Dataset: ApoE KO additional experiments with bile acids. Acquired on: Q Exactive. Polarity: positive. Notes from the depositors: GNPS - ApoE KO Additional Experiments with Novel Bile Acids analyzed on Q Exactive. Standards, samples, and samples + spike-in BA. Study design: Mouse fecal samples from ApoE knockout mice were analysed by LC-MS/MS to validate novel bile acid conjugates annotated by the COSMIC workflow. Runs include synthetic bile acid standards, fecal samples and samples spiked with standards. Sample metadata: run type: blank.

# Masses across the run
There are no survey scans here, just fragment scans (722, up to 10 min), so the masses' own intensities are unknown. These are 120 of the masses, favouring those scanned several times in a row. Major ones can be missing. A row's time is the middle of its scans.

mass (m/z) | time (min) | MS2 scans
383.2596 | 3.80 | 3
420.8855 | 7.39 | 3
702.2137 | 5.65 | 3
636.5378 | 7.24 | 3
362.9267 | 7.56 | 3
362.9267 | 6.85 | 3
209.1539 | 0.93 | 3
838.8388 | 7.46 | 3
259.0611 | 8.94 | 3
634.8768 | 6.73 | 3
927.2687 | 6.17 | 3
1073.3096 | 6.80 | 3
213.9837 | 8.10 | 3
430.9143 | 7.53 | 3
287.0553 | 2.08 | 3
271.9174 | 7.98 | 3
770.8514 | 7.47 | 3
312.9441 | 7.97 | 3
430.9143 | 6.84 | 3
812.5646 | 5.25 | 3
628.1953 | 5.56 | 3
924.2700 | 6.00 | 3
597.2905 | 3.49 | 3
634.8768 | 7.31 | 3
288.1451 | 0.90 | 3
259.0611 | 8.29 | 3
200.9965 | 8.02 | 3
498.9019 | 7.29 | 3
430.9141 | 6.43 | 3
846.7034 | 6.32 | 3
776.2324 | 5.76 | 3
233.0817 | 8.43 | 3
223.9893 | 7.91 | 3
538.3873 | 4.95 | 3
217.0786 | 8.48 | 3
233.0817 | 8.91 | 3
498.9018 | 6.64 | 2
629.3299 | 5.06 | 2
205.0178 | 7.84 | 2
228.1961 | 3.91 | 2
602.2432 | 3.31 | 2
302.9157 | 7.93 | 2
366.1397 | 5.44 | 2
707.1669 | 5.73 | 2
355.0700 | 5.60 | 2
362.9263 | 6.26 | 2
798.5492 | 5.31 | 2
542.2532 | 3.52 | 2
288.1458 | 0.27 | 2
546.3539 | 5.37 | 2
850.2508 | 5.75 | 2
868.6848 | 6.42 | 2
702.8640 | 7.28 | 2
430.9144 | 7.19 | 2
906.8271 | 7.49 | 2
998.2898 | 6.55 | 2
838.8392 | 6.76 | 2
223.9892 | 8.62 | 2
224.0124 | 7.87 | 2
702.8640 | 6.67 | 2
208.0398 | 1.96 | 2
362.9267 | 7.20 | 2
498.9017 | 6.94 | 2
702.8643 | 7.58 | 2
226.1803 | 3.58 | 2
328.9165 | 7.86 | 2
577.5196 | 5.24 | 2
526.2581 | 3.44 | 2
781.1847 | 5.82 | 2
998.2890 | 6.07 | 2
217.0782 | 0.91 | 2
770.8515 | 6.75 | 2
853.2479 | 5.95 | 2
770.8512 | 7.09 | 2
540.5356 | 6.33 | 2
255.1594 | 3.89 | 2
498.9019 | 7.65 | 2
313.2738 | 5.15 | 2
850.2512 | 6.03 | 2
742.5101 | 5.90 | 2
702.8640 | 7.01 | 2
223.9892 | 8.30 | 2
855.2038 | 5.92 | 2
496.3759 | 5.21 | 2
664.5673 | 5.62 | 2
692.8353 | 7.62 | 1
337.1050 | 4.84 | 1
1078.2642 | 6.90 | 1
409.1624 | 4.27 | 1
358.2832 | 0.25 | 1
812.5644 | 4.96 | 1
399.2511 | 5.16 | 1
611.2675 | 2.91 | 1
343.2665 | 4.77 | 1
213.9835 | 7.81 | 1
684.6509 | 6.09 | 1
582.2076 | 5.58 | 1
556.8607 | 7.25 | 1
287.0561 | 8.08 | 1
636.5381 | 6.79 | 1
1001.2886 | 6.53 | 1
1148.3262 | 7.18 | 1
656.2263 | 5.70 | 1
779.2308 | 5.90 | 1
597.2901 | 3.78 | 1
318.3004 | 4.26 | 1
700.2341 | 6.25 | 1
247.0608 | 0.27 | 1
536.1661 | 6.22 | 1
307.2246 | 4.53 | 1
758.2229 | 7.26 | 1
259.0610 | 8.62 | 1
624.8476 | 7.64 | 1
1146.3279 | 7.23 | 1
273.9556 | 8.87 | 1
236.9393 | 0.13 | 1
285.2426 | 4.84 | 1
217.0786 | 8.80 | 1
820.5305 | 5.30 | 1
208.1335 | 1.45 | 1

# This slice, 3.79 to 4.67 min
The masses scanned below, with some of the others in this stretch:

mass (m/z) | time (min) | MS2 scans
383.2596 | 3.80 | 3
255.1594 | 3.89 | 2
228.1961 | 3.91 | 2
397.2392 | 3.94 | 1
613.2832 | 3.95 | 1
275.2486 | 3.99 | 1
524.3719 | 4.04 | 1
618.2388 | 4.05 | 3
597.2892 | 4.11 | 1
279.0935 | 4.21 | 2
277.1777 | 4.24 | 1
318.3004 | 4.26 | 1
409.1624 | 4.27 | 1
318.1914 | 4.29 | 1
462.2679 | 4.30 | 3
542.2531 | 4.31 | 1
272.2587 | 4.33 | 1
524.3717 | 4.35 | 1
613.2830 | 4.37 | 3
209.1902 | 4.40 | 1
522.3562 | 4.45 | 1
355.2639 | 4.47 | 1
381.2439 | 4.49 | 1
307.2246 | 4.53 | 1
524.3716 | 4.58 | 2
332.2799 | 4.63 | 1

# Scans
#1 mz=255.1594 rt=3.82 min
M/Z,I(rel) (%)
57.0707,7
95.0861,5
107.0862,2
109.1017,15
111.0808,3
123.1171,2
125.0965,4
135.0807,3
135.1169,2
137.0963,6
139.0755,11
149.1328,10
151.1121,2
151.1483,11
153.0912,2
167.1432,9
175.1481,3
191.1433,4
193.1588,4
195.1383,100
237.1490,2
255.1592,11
Composition C14H23O4+; not identified further. (p = 0.99)

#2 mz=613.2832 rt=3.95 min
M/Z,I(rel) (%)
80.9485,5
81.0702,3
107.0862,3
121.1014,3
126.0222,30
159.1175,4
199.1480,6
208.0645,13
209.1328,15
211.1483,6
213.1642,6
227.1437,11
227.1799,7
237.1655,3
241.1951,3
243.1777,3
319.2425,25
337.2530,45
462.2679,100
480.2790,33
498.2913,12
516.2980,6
Composition C26H49N2O10S2+; not identified further. (p = 0.99) Likely class: Steroids and steroid derivatives.

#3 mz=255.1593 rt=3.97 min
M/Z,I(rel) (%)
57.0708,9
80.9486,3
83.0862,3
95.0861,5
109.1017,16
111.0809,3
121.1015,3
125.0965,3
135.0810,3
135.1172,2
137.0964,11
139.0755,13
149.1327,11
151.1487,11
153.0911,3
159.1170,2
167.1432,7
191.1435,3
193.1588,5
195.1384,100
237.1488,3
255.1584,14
Composition C14H23O4+; not identified further. (p = 0.99)

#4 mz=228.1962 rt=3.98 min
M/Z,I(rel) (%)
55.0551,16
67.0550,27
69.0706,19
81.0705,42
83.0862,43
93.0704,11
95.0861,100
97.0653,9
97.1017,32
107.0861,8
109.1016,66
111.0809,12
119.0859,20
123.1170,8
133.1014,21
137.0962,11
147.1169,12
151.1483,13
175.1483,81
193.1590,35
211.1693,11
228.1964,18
Composition C13H26NO2+; not identified further. (p = 1.00) Likely class: Fatty Acyls.

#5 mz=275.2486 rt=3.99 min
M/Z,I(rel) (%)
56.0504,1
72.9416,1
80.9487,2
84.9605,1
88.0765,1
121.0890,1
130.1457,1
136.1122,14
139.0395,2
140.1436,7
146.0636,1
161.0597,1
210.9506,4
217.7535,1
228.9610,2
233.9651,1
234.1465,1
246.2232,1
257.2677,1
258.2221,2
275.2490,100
Mass differences fit NH3 to 258.2221. Low-mass fragments fit 140.1436 C9H18N+, 136.1122 C9H14N+. Formula candidates: C18H31N2+, score 0.62. The first would be C18H30N2 as [M+H]+.

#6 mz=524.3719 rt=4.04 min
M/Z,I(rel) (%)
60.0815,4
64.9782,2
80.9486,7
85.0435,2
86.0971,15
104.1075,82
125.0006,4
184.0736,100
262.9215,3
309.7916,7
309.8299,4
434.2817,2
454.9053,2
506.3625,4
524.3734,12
Fragments are those of a lysophosphatidylcholine. Mass fits LPC 18:0, C26H54NO7P, as [M+H]+.

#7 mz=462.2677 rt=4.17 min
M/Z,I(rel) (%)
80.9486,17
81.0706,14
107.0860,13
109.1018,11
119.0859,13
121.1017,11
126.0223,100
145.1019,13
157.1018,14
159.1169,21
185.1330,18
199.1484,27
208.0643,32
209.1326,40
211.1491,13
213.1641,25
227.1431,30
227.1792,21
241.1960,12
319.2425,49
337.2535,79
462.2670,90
Tentative composition C26H40NO4S+. (p = 0.64)

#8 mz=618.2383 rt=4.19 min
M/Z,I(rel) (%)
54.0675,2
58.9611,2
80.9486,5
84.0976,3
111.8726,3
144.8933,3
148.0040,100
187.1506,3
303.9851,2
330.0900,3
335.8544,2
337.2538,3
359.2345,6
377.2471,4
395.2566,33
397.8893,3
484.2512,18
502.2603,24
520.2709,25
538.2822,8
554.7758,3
Tentatively 3-Sulfocholyltaurine, CC(CCC(=O)NCCS(=O)(=O)O)C1CCC2C3C(O)CC4CC(OS(=O)(=O)O)CCC4(C)C3CC(O)C12C or a related isomer (C26H45NO10S2, [M+Na]+). (p = 0.51). Likely class: Steroids and steroid derivatives.
Structure candidates for C26H45NO10S2 [M+Na]+, most likely first:
- 3-Sulfocholyltaurine, CC(CCC(=O)NCCS(=O)(=O)O)C1CCC2C3C(O)CC4CC(OS(=O)(=O)O)CCC4(C)C3CC(O)C12C (14%)
- CC(CCC(=O)NCCS(=O)(=O)O)C1CCC2C3C(OS(=O)(=O)O)CC4CC(O)CCC4(C)C3CC(O)C12C (9%)
- CC(CCC(=O)NCCS(=O)(=O)O)C1CCC2C3C(OS(=O)(=O)O)C(O)C4CC(O)CCC4(C)C3CCC12C (7%)
- not listed (70%)

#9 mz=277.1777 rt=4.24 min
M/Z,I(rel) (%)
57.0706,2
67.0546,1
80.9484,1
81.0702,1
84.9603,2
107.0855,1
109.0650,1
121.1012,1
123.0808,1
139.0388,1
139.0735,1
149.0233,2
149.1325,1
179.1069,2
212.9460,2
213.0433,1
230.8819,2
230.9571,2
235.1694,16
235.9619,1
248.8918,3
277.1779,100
Tentative composition C15H26NaO3+. This ion alone may not settle the call. (p = 0.74)

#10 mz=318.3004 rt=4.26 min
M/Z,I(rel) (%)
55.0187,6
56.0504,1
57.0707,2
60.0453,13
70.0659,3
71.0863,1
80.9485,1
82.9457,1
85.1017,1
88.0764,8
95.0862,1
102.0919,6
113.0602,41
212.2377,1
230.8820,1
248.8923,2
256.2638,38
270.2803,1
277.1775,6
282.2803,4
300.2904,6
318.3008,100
Composition C18H40NO3+; not identified further. (p = 0.99)

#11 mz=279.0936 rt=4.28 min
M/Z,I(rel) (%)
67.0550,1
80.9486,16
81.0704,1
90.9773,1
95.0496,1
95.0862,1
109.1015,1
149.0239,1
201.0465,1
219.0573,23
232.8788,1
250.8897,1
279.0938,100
Composition C18H16OP+; not identified further.

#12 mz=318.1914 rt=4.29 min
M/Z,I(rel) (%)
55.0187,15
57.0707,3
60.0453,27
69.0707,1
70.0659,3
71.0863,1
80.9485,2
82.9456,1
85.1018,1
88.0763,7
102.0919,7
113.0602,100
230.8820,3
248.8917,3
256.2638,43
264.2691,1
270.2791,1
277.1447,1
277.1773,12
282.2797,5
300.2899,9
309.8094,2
Tentative composition C15H28NO6+. (p = 0.85).
Structure candidates for C15H24O6 [M+NH4]+, most likely first:
- 2-[2-(2-prop-2-enoyloxypropoxy)propoxy]propyl prop-2-enoate, C=CC(=O)OCC(C)OCC(C)OCC(C)OC(=O)C=C (12%)
- C=CC(=O)OC(C)COCC(C)OCC(C)OC(=O)C=C (5%)
- not listed (83%)

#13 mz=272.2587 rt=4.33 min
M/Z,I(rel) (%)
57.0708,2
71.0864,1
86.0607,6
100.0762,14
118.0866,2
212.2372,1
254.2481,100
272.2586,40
Ion C16H34NO2+, likely [M+H]+ of C16H33NO2; structure open. (p = 0.81).
Structure candidates for C16H33NO2 [M+H]+, most likely first:
- CCCCCCCCCCCCN1CCOC(O)C1 (in silico) (11%)
- not listed (89%)

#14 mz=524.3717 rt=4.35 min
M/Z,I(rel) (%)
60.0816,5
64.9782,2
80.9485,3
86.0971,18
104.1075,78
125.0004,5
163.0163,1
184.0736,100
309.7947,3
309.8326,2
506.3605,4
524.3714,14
[M+H]+ of LPC 18:0, C26H54NO7P (rule-based lipid annotation). The spectrum gives chain length, not branching or attachment site.

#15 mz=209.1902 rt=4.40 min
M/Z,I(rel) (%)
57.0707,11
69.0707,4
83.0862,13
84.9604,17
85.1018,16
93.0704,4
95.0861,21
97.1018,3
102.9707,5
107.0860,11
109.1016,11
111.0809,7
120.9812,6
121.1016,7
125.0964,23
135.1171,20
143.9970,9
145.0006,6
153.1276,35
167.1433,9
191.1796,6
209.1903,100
Mass differences fit H2O to 191.1796, C3H6 to 167.1433, C4H8 to 153.1276. Composition C14H25O+; not identified further. (p = 1.00)

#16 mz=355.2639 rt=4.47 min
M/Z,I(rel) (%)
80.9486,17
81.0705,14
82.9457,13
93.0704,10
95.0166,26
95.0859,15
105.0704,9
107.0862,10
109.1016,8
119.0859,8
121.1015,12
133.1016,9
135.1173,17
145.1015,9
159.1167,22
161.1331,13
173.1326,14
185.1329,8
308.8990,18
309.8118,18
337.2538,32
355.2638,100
Mass differences fit H2O to 337.2538. Tentatively CC(CCC(=O)O)C1CCC2C3CC(=O)C4CC(O)CCC4(C)C3CCC12C or a related isomer (C24H38O4, [M+H-2H2O]+). (p = 0.51).
Structure candidates for C24H38O4 [M+H-2H2O]+, most likely first:
- CC(CCC(=O)O)C1CCC2C3CC(=O)C4CC(O)CCC4(C)C3CCC12C (22%)
- 3a,7k-chenodeoxy-cholic-acid, CC(CCC(=O)O)C1CCC2C3C(=O)CC4CC(O)CCC4(C)C3CCC12C (7%)
- 3beta-Hydroxy-11-oxo-5beta-cholan-24-oic Acid, CC(CCC(=O)O)C1CCC2C3CCC4CC(O)CCC4(C)C3C(=O)CC12C (4%)
- not listed (67%)

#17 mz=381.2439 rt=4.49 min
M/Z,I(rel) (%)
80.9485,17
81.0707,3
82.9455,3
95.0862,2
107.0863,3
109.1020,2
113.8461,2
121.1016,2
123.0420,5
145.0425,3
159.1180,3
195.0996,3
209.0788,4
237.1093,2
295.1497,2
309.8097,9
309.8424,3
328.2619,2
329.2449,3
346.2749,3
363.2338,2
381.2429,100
Mass differences fit H2O to 363.2338. Low-mass fragments fit 121.1016 C9H13+, 109.1020 C8H13+, 107.0863 C8H11+, 95.0862 C7H11+, 81.0707 C6H9+.

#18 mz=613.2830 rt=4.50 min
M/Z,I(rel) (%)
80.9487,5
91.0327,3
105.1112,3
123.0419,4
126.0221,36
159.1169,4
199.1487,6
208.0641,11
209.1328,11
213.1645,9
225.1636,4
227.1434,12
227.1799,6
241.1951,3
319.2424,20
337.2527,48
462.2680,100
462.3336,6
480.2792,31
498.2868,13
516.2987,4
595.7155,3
Composition C26H49N2O10S2+; not identified further. (p = 0.99) Likely class: Steroids and steroid derivatives.

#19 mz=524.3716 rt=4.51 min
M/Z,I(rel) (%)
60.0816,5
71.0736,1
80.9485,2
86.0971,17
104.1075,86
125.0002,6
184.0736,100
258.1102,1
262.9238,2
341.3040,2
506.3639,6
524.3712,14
lysophosphatidylcholine; LPC 18:0; C26H54NO7P; [M+H]+. The spectrum gives chain length, not branching or attachment site.

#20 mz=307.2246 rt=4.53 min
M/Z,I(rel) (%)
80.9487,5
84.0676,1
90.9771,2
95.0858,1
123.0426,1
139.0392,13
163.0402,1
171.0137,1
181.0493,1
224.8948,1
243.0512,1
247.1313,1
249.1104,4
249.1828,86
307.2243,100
Tentative composition C17H32NaO3+. (p = 0.56)

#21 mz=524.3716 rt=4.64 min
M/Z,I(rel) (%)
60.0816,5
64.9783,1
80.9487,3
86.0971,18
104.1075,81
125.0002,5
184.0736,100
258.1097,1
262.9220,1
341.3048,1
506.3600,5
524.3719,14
Level 3: LPC 18:0 | C26H54NO7P | [M+H]+.

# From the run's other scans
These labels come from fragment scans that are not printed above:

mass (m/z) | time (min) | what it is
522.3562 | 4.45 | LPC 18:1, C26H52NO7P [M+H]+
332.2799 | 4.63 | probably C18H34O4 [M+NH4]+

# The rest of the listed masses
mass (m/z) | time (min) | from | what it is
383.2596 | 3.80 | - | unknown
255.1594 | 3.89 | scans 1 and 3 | C14H23O4+
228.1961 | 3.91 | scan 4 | C13H26NO2+
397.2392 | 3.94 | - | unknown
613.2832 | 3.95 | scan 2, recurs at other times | C26H49N2O10S2+ (perhaps background, or a peak's tail)
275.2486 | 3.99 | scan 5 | unknown
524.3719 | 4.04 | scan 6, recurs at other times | LPC 18:0, C26H54NO7P [M+H]+ (perhaps background, or a peak's tail)
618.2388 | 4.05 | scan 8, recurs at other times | tentatively 3-Sulfocholyltaurine or an isomer, C26H45NO10S2 [M+Na]+ (perhaps background, or a peak's tail)
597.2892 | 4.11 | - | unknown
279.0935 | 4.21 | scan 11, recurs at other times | probably C18H16OP+ (perhaps background, or a peak's tail)
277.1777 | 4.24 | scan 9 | tentatively C15H26NaO3+
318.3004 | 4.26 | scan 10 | C18H40NO3+
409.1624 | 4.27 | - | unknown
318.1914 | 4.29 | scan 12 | tentatively C15H28NO6+
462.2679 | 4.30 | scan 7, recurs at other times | tentatively C26H40NO4S+ (perhaps background, or a peak's tail)
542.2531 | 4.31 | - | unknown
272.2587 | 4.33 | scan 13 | probably C16H33NO2 [M+H]+
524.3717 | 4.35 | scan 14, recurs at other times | LPC 18:0, C26H54NO7P [M+H]+ (perhaps background, or a peak's tail)
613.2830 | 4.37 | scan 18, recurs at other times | C26H49N2O10S2+ (perhaps background, or a peak's tail)
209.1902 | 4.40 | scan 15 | C14H25O+
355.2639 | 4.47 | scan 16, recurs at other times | tentatively CC(CCC(=O)O)C1CCC2C3CC(=O)C4CC(O)CCC4(C)C3CCC12C or an isomer, C24H38O4 [M+H-2H2O]+ (perhaps background, or a peak's tail)
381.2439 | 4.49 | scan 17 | unknown
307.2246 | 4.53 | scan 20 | tentatively C17H32NaO3+
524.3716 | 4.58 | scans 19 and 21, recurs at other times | LPC 18:0, C26H54NO7P [M+H]+ (perhaps background, or a peak's tail)